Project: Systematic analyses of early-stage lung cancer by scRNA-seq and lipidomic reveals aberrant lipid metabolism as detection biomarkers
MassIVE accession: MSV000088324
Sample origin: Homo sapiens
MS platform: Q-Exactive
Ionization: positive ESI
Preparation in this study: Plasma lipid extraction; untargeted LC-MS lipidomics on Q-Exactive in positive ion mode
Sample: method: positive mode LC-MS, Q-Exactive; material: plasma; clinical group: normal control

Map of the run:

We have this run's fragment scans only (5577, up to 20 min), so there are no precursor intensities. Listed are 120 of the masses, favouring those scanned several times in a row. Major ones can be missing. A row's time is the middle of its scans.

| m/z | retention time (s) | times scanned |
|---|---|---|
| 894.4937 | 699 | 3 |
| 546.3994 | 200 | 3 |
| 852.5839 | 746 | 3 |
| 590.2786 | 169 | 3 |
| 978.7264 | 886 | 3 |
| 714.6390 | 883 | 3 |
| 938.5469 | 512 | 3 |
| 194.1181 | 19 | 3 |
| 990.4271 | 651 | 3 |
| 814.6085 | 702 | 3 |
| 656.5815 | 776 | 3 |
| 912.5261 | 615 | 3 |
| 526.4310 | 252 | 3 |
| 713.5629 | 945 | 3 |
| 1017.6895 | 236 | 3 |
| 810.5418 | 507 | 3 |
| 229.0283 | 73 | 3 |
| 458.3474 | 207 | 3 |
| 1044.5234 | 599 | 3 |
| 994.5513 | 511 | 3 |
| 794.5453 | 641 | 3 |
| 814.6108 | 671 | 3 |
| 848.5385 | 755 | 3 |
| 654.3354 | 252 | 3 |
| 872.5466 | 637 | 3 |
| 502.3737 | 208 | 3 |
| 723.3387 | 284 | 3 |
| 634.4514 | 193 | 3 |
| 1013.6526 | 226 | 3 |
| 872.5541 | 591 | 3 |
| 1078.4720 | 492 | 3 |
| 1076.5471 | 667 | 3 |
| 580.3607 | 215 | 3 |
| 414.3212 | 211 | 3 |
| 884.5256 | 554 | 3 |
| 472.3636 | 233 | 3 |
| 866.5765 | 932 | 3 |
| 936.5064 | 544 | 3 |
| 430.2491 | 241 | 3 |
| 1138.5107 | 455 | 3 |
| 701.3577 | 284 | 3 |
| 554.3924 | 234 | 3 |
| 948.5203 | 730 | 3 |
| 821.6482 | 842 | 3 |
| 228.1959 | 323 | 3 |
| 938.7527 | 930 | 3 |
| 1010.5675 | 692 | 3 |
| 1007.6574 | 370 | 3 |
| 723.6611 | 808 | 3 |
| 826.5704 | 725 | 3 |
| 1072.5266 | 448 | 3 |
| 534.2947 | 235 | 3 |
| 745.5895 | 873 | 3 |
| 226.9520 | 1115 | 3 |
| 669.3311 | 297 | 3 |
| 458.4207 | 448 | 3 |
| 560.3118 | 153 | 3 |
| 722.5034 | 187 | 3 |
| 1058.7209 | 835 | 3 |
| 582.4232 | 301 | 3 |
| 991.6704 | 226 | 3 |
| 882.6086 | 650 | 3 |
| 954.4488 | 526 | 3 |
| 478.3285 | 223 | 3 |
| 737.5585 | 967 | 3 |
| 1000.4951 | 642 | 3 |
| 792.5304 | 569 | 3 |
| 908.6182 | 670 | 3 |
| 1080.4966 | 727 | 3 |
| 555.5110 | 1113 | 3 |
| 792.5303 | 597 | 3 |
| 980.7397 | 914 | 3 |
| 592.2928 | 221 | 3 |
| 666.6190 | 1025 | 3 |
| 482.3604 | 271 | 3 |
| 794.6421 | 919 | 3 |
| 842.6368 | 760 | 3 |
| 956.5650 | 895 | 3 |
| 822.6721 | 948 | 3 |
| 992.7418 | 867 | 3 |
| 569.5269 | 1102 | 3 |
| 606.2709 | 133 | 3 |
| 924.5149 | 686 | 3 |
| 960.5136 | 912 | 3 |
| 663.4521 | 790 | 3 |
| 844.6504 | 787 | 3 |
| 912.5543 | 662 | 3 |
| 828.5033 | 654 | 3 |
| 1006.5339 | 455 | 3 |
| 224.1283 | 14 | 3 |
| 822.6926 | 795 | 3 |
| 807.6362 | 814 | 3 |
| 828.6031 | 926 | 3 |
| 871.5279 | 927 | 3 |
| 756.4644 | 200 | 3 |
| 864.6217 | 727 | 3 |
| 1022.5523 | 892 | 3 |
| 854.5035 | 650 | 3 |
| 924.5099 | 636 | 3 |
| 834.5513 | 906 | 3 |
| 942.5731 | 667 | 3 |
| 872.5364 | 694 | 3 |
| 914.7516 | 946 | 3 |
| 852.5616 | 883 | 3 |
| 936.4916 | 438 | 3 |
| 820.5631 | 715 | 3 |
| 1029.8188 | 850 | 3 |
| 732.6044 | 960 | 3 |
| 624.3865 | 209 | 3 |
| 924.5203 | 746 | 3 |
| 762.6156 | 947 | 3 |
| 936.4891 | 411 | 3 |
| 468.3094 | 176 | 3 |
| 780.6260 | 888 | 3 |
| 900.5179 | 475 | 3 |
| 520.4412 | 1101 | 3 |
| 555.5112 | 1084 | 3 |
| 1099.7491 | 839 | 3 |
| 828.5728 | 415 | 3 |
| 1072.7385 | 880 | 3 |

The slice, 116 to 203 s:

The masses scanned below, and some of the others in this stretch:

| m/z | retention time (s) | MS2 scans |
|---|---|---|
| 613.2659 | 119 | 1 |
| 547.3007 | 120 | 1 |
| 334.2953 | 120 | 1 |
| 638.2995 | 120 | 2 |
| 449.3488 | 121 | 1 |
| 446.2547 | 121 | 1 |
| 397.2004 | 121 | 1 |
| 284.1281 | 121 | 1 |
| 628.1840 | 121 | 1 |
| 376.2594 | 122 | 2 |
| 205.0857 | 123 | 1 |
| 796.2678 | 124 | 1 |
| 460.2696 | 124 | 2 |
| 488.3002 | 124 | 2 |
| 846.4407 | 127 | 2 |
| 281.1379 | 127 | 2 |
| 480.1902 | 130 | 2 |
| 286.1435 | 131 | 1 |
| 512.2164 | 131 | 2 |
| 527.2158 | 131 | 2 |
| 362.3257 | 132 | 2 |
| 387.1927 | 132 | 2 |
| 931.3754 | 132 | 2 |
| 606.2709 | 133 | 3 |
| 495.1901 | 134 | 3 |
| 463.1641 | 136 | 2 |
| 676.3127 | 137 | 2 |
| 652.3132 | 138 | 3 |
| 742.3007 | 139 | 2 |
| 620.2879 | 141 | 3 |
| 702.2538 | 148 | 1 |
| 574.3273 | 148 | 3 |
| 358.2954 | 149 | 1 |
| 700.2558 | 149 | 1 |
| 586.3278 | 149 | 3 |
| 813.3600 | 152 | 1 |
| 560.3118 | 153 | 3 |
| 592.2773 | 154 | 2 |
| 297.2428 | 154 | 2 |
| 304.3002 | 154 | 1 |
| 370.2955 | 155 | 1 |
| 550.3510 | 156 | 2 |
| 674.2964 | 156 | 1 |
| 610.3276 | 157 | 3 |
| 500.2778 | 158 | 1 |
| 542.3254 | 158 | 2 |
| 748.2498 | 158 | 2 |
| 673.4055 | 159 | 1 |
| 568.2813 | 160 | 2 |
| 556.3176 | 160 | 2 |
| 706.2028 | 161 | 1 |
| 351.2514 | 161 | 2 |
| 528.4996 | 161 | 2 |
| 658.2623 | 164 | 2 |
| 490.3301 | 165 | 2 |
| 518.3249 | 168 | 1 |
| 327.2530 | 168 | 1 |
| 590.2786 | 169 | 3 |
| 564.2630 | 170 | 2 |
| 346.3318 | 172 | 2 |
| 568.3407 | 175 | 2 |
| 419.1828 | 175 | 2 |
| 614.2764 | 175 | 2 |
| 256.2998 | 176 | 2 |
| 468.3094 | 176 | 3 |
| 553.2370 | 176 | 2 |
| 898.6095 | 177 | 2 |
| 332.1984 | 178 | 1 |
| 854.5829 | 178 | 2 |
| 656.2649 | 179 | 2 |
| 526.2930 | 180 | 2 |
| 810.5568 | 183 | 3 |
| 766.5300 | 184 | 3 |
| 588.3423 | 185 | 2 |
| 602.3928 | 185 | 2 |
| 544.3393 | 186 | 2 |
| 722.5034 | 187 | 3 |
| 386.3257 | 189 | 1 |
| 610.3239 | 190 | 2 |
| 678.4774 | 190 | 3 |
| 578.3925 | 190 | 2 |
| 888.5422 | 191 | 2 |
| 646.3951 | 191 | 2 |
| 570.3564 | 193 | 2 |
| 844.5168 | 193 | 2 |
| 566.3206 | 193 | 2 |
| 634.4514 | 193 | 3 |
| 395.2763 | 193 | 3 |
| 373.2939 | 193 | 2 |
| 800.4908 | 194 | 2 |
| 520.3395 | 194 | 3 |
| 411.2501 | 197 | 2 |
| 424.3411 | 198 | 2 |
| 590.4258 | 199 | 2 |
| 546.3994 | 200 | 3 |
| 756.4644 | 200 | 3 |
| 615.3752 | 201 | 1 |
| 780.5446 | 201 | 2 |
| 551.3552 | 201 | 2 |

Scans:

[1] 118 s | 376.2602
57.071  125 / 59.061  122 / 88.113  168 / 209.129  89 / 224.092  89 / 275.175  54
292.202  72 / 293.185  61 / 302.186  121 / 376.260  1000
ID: [M+H]+ of C21H33N3O3; best candidate, uncertain: CC(C)(C)C(=O)Nc1cc(NC(=O)C(C)(C)C)cc(NC(=O)C(C)(C)C)c1.
Assigned peaks: m/z 57.071 C4H9+; m/z 59.061 C2H7N2+; m/z 88.113 C5H14N+; m/z 209.129 C11H17N2O2+; m/z 275.175 C16H23N2O2+; m/z 292.202 C16H26N3O2+ (loss of C5H8O); m/z 302.186 C17H24N3O2+ (loss of C4H10O); m/z 376.260 precursor
Chance of each structure for C21H33N3O3 [M+H]+: 0.64 CC(C)(C)C(=O)Nc1cc(NC(=O)C(C)(C)C)cc(NC(=O)C(C)(C)C)c1; 0.04 CC(C)(C)C(=O)Nc1cccc(NC(=O)C(C)(C)C)c1NC(=O)C(C)(C)C; 0.04 N-[3,5-bis(2-methylbutanoylamino)phenyl]-2-methylbutanamide, CCC(C)C(=O)Nc1cc(NC(=O)C(C)CC)cc(NC(=O)C(C)CC)c1; 0.03 CC(C)CC(=O)Nc1cc(NC(=O)C(C)(C)C)cc(NC(=O)C(C)(C)C)c1; 0.25 other

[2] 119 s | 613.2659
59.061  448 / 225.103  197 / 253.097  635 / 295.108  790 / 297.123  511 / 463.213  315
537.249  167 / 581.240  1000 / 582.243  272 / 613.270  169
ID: C34H37N4O7+; most likely C34H36N4O7 as [M+H]+. No structure assigned.
Assigned peaks: m/z 59.061 C2H7N2+; m/z 225.103 C14H13N2O+; m/z 253.097 C15H13N2O2+; m/z 295.108 C17H15N2O3+; m/z 297.123 C17H17N2O3+; m/z 581.240 C33H33N4O6+ (loss of CH4O); m/z 613.270 precursor

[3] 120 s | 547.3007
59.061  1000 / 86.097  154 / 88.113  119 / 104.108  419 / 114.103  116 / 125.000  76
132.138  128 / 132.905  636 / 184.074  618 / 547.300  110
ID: Fragments with one fitting formula: 132.138 C7H18NO+, 104.108 C5H14NO+, 88.113 C5H14N+, 86.097 C5H12N+, 59.061 C2H7N2+.

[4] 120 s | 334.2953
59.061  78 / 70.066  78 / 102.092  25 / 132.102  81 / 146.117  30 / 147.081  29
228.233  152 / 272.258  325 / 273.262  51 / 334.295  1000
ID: [M+H]+ of C18H39NO4; a weak lead is 2-[2-[decyl-[2-(2-hydroxyethoxy)ethyl]amino]ethoxy]ethanol, CCCCCCCCCCN(CCOCCO)CCOCCO or something close to it.
Assigned peaks: m/z 70.066 C4H8N+; m/z 102.092 C5H12NO+; m/z 132.102 C6H14NO2+; m/z 146.117 C7H16NO2+; m/z 228.233 C14H30NO+; m/z 272.258 C16H34NO2+ (loss of C2H6O2); m/z 334.295 precursor

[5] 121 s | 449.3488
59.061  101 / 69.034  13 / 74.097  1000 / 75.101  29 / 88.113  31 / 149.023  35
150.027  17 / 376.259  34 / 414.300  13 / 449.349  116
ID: Fragments with one fitting formula: 74.097 C4H12N+, 59.061 C2H7N2+. Formula candidates: C25H45N4O3+ 0.49.

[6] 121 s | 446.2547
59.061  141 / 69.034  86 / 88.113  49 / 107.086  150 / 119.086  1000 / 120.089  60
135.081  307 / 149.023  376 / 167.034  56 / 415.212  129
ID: C25H36NO6+; most likely C25H32O6 as [M+NH4]+. No structure assigned. This scan alone may not settle the call.
Assigned peaks: m/z 69.034 C4H5O+; m/z 107.086 C8H11+; m/z 119.086 C9H11+; m/z 135.081 C9H11O+; m/z 149.023 C8H5O3+; m/z 167.034 C8H7O4+; m/z 415.212 C24H31O6+ (loss of CH5N)
Chance of each structure for C25H32O6 [M+NH4]+: 0.11 Cc1ccc(C2OC(C(O)CO)C3OC(c4ccc(C)c(C)c4)OC(C)C3O2)cc1C; 0.07 Cc1ccc(C2OC3COC(c4ccc(C(C)C)cc4)OC3C(C(O)CO)O2)cc1C; 0.04 Cc1ccc(C2OCC3OC(c4ccc(C(C)C)cc4)OC(C(O)CO)C3O2)cc1C; 0.78 other

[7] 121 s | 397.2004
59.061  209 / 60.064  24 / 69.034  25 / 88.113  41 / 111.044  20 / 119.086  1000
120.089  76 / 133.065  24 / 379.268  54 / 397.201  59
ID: Composition C24H29O5+; not identified further.
Assigned peaks: m/z 119.086 C9H11+; m/z 397.201 precursor
Chance of each structure for C24H30O6 [M+H-H2O]+: 0.21 Dimethyldibenzylidene sorbitol, Cc1ccc(C2OC3COC(c4ccc(C)c(C)c4)OC3C(C(O)CO)O2)cc1C; 0.07 Cc1ccc(C)c(C2OC3COC(c4cc(C)ccc4C)OC3C(C(O)CO)O2)c1; 0.72 other

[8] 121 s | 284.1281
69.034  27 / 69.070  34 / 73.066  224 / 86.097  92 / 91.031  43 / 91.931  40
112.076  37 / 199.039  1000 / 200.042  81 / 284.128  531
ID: Composition C17H18NO3+; not identified further.
Assigned peaks: m/z 73.066 C4H9O+; m/z 86.097 C5H12N+; m/z 199.039 C12H7O3+ (loss of C5H11N); m/z 284.128 precursor

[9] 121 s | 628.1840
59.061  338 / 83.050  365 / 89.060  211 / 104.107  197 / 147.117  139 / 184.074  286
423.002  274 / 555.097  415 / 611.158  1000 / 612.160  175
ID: Mass differences fit NH3 to 611.158. Fragments with one fitting formula: 147.117 C11H15+, 104.107 C5H14NO+, 89.060 C4H9O2+, 59.061 C2H7N2+.

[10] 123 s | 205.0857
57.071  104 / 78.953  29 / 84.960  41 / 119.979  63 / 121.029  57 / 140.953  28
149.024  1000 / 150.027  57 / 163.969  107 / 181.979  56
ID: [M+H-H2O]+ of C12H14O4; a weak lead is Monobutyl phthalate, CCCCOC(=O)c1ccccc1C(=O)O or something close to it. Class: Benzene and substituted derivatives.
Assigned peaks: m/z 57.071 C4H9+; m/z 121.029 C7H5O2+ (loss of C5H8O); m/z 149.024 C8H5O3+ (loss of C4H8)
Chance of each structure for C12H14O4 [M+H-H2O]+: 0.21 Monobutyl phthalate, CCCCOC(=O)c1ccccc1C(=O)O; 0.79 other

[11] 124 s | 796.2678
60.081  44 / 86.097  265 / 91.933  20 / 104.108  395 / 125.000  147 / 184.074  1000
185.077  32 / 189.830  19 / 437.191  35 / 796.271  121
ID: Fragments with one fitting formula: 104.108 C5H14NO+, 86.097 C5H12N+.

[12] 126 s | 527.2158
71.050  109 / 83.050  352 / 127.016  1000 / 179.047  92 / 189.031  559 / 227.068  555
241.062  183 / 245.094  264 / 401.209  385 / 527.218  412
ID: C22H41O10P2+; most likely C22H40O10P2 as [M+H]+. No structure assigned.
Assigned peaks: m/z 71.050 C4H7O+; m/z 83.050 C5H7O+; m/z 127.016 C2H8O4P+; m/z 179.047 C6H12O4P+; m/z 189.031 C7H10O4P+; m/z 227.068 C7H16O6P+; m/z 241.062 C11H14O4P+; m/z 245.094 C11H18O4P+; m/z 401.209 C20H34O6P+; m/z 527.218 precursor
Chance of each structure for C22H40O10P2 [M+H]+: 0.13 COP(=O)(OC)OCC(CO)(CO)COP(=O)(OC)Oc1ccc(C(C)(C)C)cc1C(C)(C)C (in silico); 0.04 COP(=O)(OC)OCC(CO)(CO)COP(=O)(OC)Oc1c(C(C)(C)C)cccc1C(C)(C)C (in silico); 0.83 other

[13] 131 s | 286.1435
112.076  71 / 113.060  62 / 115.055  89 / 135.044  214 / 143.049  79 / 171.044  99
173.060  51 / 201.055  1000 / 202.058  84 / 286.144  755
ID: [M+H]+, C17H19NO3, C1Oc2ccc(C=CC=CC(=O)N3CCCCC3)cc2O1, Piperine [level 2].
Assigned peaks: m/z 112.076 C6H10NO+ from *C(=O)N1CCCCC1; m/z 115.055 C9H7+; m/z 135.044 C8H7O2+; m/z 143.049 C10H7O+; m/z 171.044 C11H7O2+; m/z 173.060 C11H9O2+ from *C=CC=Cc1ccc2c(c1)OCO2; m/z 201.055 C12H9O3+ from *C(=O)C=CC=Cc1ccc2c(c1)OCO2; m/z 286.144 precursor

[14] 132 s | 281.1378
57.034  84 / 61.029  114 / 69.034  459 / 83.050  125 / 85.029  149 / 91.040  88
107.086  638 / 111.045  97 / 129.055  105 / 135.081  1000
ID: Composition C15H21O5+; not identified further.
Assigned peaks: m/z 57.034 C3H5O+; m/z 61.029 C2H5O2+; m/z 69.034 C4H5O+; m/z 83.050 C5H7O+; m/z 85.029 C4H5O2+; m/z 91.040 C3H7O3+; m/z 107.086 C8H11+; m/z 111.045 C6H7O2+; m/z 129.055 C6H9O3+; m/z 135.081 C9H11O+
Chance of each structure for C15H22O6 [M+H-H2O]+: 0.27 Cc1ccc(C2OC(CO)C(O)C(C(O)CO)O2)cc1C; 0.09 Cc1ccc(C2OCC(O)C(C(O)C(O)CO)O2)cc1C; 0.07 Cc1ccc(C2OCC(O)C(C(O)C(O)CO)O2)c(C)c1; 0.57 other

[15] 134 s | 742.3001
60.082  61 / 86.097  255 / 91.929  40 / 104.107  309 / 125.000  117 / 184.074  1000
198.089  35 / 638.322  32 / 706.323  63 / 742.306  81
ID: Fragments with one fitting formula: 104.107 C5H14NO+, 86.097 C5H12N+, 60.082 C3H10N+.

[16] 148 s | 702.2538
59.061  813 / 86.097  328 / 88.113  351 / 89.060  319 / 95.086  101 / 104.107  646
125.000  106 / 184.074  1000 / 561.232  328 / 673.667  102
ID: Fragments with one fitting formula: 104.107 C5H14NO+, 95.086 C7H11+, 89.060 C4H9O2+, 88.113 C5H14N+, 86.097 C5H12N+, 59.061 C2H7N2+. Formula candidates: C26H44N3O19+ 0.08.

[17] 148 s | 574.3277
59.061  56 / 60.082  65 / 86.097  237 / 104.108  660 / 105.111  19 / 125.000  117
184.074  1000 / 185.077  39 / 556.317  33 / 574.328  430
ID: Composition C26H54ClNO8P+; not identified further. Class: Glycerophospholipids.
Assigned peaks: m/z 60.082 C3H10N+; m/z 86.097 C5H12N+; m/z 104.108 C5H14NO+; m/z 574.328 precursor
Chance of each structure for C26H54ClNO8P [M]+: 0.14 CCCCCCCCC(O)C(Cl)CCCCCCCC(=O)OC(CO)CO[P+]([O-])(O)OCC[N+](C)(C)C; 0.86 other

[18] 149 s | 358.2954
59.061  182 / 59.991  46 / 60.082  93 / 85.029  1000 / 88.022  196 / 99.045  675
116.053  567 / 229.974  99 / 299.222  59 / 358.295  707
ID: Fragments are those of a acylcarnitine. Mass fits CAR 13:0, C20H39NO4, as [M+H]+.
Assigned peaks: m/z 60.082 C3H10N+; m/z 85.029 C4H5O2+; m/z 99.045 C5H7O2+; m/z 299.222 C17H31O4+ (loss of C3H9N); m/z 358.295 precursor

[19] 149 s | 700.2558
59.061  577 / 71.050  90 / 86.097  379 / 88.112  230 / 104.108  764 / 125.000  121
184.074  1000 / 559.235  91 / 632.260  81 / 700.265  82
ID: Fragments with one fitting formula: 104.108 C5H14NO+, 88.112 C5H14N+, 86.097 C5H12N+, 59.061 C2H7N2+.

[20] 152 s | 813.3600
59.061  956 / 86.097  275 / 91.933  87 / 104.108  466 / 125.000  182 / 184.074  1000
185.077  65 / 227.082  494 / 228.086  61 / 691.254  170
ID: Fragments with one fitting formula: 104.108 C5H14NO+, 86.097 C5H12N+, 59.061 C2H7N2+.

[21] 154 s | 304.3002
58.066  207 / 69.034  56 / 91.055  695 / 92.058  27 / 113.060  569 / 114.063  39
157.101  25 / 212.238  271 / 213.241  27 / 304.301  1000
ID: Benzododecinium, CCCCCCCCCCCC[N+](C)(C)Cc1ccccc1 or a close isomer (C21H38N, [M]+). Class: Benzene and substituted derivatives.
Assigned peaks: m/z 58.066 C3H8N+; m/z 91.055 C7H7+; m/z 212.238 C14H30N+ (loss of C7H8); m/z 304.301 precursor

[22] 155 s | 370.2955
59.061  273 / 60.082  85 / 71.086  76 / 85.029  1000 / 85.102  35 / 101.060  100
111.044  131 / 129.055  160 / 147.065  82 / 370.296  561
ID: Lipid: CAR 14:1 (C21H39NO4, [M+H]+). The chain is known only by its carbons and double bonds.
Assigned peaks: m/z 60.082 C3H10N+; m/z 71.086 C5H11+; m/z 85.029 C4H5O2+; m/z 101.060 C5H9O2+; m/z 111.044 C6H7O2+; m/z 129.055 C6H9O3+; m/z 147.065 C6H11O4+; m/z 370.296 precursor

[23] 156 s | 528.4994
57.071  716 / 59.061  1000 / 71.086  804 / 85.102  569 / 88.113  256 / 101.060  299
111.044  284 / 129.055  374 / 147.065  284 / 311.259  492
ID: Composition C32H66NO4+; not identified further.
Assigned peaks: m/z 57.071 C4H9+; m/z 71.086 C5H11+; m/z 85.102 C6H13+; m/z 101.060 C5H9O2+; m/z 111.044 C6H7O2+; m/z 129.055 C6H9O3+; m/z 147.065 C6H11O4+

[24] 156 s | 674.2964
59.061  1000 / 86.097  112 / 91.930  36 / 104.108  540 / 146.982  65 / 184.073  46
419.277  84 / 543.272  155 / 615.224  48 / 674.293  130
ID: Fragments with one fitting formula: 104.108 C5H14NO+, 86.097 C5H12N+, 59.061 C2H7N2+.

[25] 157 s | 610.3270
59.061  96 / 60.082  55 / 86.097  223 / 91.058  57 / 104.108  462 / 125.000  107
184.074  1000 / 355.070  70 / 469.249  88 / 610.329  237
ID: Fragments with one fitting formula: 104.108 C5H14NO+, 86.097 C5H12N+, 60.082 C3H10N+, 59.061 C2H7N2+.

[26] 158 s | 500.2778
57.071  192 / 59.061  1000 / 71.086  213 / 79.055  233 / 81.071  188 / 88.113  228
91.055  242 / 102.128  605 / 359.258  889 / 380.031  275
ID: Fragments are those of a lysophosphatidylethanolamine. Mass fits LPE 20:5, C25H42NO7P, as [M+H]+.
Assigned peaks: m/z 57.071 C4H9+; m/z 71.086 C5H11+; m/z 79.055 C6H7+; m/z 81.071 C6H9+; m/z 88.113 C5H14N+; m/z 91.055 C7H7+; m/z 102.128 C6H16N+; m/z 359.258 C23H35O3+

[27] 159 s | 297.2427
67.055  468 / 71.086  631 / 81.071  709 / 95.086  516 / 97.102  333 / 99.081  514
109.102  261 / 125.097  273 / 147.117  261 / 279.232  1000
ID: Composition C18H33O3+; not identified further.
Assigned peaks: m/z 67.055 C5H7+; m/z 71.086 C5H11+; m/z 81.071 C6H9+; m/z 95.086 C7H11+; m/z 97.102 C7H13+; m/z 99.081 C6H11O+; m/z 109.102 C8H13+; m/z 125.097 C8H13O+; m/z 147.117 C11H15+; m/z 279.232 C18H31O2+ (loss of H2O)

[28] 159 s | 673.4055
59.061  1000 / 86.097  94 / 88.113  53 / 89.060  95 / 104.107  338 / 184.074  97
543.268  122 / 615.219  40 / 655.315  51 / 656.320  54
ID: Fragments with one fitting formula: 104.107 C5H14NO+, 89.060 C4H9O2+, 88.113 C5H14N+, 86.097 C5H12N+, 59.061 C2H7N2+.

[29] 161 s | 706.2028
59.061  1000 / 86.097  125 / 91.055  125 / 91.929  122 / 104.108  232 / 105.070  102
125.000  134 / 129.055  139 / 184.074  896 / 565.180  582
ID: Fragments with one fitting formula: 105.070 C8H9+, 104.108 C5H14NO+, 91.055 C7H7+, 86.097 C5H12N+, 59.061 C2H7N2+.

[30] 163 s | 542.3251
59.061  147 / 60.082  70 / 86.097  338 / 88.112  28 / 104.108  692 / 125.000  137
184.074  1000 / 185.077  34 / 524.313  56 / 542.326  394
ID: lysophosphatidylcholine; LPC 20:5; C28H48NO7P; [M+H]+.
Assigned peaks: m/z 60.082 C3H10N+; m/z 86.097 C5H12N+; m/z 104.108 C5H14NO+; m/z 125.000 C2H6O4P+; m/z 524.313 C28H47NO6P+ (loss of H2O); m/z 542.326 precursor

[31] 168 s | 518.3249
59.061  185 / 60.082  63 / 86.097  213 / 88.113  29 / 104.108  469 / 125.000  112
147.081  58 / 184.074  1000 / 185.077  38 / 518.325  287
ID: LPC 18:3, C26H48NO7P, [M+H]+; lysophosphatidylcholine by its class-specific fragments.
Assigned peaks: m/z 60.082 C3H10N+; m/z 86.097 C5H12N+; m/z 104.108 C5H14NO+; m/z 125.000 C2H6O4P+; m/z 147.081 C10H11O+; m/z 518.325 precursor

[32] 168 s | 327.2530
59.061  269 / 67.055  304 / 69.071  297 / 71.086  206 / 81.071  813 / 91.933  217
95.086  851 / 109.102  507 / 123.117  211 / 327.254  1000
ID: C19H35O4+; most likely C19H34O4 as [M+H]+. No structure assigned.
Assigned peaks: m/z 67.055 C5H7+; m/z 69.071 C5H9+; m/z 71.086 C5H11+; m/z 81.071 C6H9+; m/z 95.086 C7H11+; m/z 109.102 C8H13+; m/z 123.117 C9H15+; m/z 327.254 precursor

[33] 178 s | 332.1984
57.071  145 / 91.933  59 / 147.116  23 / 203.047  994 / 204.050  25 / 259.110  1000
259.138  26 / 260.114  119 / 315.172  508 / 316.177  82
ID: C16H31NO4P+; most likely C16H27O4P as [M+NH4]+. No structure assigned.
Assigned peaks: m/z 57.071 C4H9+; m/z 203.047 C8H12O4P+; m/z 259.110 C12H20O4P+ (loss of C4H11N); m/z 315.172 C16H28O4P+ (loss of NH3)
Chance of each structure for C16H27O4P [M+NH4]+: 0.06 COP(=O)(OC)Oc1ccc(C(C)(C)C)cc1C(C)(C)C (in silico); 0.05 COP(=O)(OC)Oc1cc(C(C)(C)C)cc(C(C)(C)C)c1 (in silico); 0.03 COP(=O)(OC)c1cc(C(C)(C)C)c(O)c(C(C)(C)C)c1 (in silico); 0.86 other

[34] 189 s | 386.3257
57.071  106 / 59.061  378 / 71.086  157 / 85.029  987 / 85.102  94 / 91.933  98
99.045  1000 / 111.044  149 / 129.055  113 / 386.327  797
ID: [M+H]+ of CAR 15:0, C22H43NO4 (rule-based lipid annotation).
Assigned peaks: m/z 57.071 C4H9+; m/z 71.086 C5H11+; m/z 85.029 C4H5O2+; m/z 85.102 C6H13+; m/z 99.045 C5H7O2+; m/z 111.044 C6H7O2+; m/z 129.055 C6H9O3+; m/z 386.327 precursor

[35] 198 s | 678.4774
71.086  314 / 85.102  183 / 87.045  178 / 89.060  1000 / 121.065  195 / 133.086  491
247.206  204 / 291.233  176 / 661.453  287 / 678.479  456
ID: Composition C35H68NO11+; not identified further.
Assigned peaks: m/z 71.086 C5H11+; m/z 85.102 C6H13+; m/z 87.045 C4H7O2+; m/z 89.060 C4H9O2+; m/z 121.065 C8H9O+; m/z 133.086 C6H13O3+; m/z 247.206 C17H27O+; m/z 291.233 C19H31O2+; m/z 661.453 C35H65O11+ (loss of NH3); m/z 678.479 precursor

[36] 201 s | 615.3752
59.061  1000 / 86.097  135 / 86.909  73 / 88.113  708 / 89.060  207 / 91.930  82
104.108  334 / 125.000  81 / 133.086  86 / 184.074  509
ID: Fragments with one fitting formula: 104.108 C5H14NO+, 89.060 C4H9O2+, 88.113 C5H14N+, 86.097 C5H12N+, 59.061 C2H7N2+.

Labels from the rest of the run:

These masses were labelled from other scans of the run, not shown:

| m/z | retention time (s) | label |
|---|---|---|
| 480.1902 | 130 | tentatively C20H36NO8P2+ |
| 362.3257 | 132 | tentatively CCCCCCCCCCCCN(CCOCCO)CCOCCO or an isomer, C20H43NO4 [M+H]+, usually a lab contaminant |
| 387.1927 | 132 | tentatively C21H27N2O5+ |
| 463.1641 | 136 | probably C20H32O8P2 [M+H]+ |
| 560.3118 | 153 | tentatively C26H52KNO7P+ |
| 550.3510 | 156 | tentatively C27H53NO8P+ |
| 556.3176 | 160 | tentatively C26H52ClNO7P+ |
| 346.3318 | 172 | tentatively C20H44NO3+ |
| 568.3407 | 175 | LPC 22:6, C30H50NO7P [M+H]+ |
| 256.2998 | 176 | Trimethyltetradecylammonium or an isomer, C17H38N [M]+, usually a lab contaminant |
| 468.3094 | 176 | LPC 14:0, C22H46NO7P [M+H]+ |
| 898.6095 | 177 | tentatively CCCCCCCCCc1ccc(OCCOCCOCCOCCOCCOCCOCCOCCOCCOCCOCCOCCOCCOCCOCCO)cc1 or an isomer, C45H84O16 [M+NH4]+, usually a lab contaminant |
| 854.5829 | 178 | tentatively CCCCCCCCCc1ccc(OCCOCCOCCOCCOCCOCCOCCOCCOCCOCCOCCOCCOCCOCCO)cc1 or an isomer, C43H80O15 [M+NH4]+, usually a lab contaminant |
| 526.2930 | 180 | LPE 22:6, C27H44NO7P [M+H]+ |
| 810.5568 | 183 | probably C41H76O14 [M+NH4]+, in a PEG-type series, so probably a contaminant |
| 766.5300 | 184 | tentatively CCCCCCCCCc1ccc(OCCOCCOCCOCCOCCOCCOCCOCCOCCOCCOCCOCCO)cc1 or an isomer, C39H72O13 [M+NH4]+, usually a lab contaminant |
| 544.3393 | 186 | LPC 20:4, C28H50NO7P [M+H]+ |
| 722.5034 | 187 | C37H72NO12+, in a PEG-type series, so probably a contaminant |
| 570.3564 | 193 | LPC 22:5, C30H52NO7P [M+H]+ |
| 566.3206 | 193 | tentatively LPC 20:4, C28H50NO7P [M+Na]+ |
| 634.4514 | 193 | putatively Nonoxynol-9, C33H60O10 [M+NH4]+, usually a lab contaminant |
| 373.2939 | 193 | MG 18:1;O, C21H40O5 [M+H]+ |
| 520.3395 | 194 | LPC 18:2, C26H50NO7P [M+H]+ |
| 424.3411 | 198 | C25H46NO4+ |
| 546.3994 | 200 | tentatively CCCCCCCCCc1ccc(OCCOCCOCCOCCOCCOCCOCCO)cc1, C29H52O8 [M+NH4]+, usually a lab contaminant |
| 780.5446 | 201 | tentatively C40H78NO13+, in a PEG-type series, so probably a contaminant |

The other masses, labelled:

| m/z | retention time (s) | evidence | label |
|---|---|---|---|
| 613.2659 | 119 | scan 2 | probably C34H36N4O7 [M+H]+ |
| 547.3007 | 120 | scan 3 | not assigned |
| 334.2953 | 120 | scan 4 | tentatively 2-[2-[decyl-[2-(2-hydroxyethoxy)ethyl]amino]ethoxy]ethanol or an isomer, C18H39NO4 [M+H]+, usually a lab contaminant |
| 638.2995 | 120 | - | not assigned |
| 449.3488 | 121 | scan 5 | not assigned |
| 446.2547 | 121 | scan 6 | probably C25H32O6 [M+NH4]+ |
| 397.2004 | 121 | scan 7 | C24H29O5+ |
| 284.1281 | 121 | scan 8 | C17H18NO3+ |
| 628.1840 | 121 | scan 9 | not assigned |
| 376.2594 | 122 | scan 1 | tentatively CC(C)(C)C(=O)Nc1cc(NC(=O)C(C)(C)C)cc(NC(=O)C(C)(C)C)c1, C21H33N3O3 [M+H]+, usually a lab contaminant |
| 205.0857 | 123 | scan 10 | tentatively Monobutyl phthalate or an isomer, C12H14O4 [M+H-H2O]+, usually a lab contaminant |
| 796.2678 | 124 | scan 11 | not assigned |
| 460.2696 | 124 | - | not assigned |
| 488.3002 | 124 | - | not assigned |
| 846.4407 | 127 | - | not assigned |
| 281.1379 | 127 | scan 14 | C15H21O5+ |
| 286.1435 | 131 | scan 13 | putatively Piperine, C17H19NO3 [M+H]+ |
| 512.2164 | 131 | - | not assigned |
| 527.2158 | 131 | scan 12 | probably C22H40O10P2 [M+H]+ |
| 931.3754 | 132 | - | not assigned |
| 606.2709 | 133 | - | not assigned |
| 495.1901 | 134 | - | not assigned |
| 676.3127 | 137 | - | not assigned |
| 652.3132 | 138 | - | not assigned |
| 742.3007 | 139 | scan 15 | not assigned |
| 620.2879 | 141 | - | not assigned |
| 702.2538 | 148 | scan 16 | not assigned |
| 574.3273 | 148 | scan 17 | C26H54ClNO8P+ |
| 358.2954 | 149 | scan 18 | CAR 13:0, C20H39NO4 [M+H]+ |
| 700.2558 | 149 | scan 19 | not assigned |
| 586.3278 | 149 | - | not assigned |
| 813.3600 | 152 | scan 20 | not assigned |
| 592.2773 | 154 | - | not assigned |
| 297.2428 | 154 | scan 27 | C18H33O3+ |
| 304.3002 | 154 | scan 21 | Benzododecinium or an isomer, C21H38N [M]+, usually a lab contaminant |
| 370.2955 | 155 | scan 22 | CAR 14:1, C21H39NO4 [M+H]+ |
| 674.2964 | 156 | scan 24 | not assigned |
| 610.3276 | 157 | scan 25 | not assigned |
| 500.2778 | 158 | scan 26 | LPE 20:5, C25H42NO7P [M+H]+ |
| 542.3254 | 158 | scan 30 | LPC 20:5, C28H48NO7P [M+H]+ |
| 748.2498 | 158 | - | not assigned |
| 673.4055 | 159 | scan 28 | not assigned |
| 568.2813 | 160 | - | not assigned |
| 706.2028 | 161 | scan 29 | not assigned |
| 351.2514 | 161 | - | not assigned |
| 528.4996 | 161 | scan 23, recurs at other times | C32H66NO4+ (perhaps background, or a peak's tail) |
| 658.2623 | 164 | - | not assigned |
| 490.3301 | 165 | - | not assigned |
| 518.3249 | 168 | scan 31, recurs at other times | LPC 18:3, C26H48NO7P [M+H]+ (perhaps background, or a peak's tail) |
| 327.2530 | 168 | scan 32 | probably C19H34O4 [M+H]+ |
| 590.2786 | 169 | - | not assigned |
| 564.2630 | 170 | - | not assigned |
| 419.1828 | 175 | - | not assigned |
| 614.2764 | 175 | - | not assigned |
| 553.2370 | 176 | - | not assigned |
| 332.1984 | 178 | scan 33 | probably C16H27O4P [M+NH4]+ |
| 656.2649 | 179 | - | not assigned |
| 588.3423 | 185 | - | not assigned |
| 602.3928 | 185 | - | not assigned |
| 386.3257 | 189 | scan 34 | CAR 15:0, C22H43NO4 [M+H]+ |
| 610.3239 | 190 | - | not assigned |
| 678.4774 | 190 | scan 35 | C35H68NO11+, in a PEG-type series, so probably a contaminant |
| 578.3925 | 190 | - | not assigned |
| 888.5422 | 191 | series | likely an ethoxylated polymer, in a series 44.026 Da apart in neutral mass |
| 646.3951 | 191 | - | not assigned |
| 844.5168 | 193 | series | likely an ethoxylated polymer, in a series 44.026 Da apart in neutral mass |
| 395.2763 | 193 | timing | probably [M+Na]+ of the molecule that gives 373.2939 (MG 18:1;O) |
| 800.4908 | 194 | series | likely an ethoxylated polymer, in a series 44.026 Da apart in neutral mass |
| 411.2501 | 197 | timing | probably [M+K]+ of the molecule that gives 373.2939 (MG 18:1;O) |
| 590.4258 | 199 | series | likely an ethoxylated polymer, in a series 44.026 Da apart in neutral mass |
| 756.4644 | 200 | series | likely an ethoxylated polymer, in a series 44.026 Da apart in neutral mass |
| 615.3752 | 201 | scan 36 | not assigned |
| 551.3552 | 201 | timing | probably [M+Na]+ of the molecule that gives 546.3994 (tentatively CCCCCCCCCc1ccc(OCCOCCOCCOCCOCCOCCOCCO)cc1), usually a lab contaminant |

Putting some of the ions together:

- At 193 s, 3 masses probably come from one molecule, MG 18:1;O (C21H40O5): 373.2939 [M+H]+, 395.2763 [M+Na]+ and 411.2501 [M+K]+.
- At 200 s, 2 masses probably come from one molecule, tentatively CCCCCCCCCc1ccc(OCCOCCOCCOCCOCCOCCOCCO)cc1 (C29H52O8), usually a lab contaminant: 546.3994 [M+NH4]+ and 551.3552 [M+Na]+.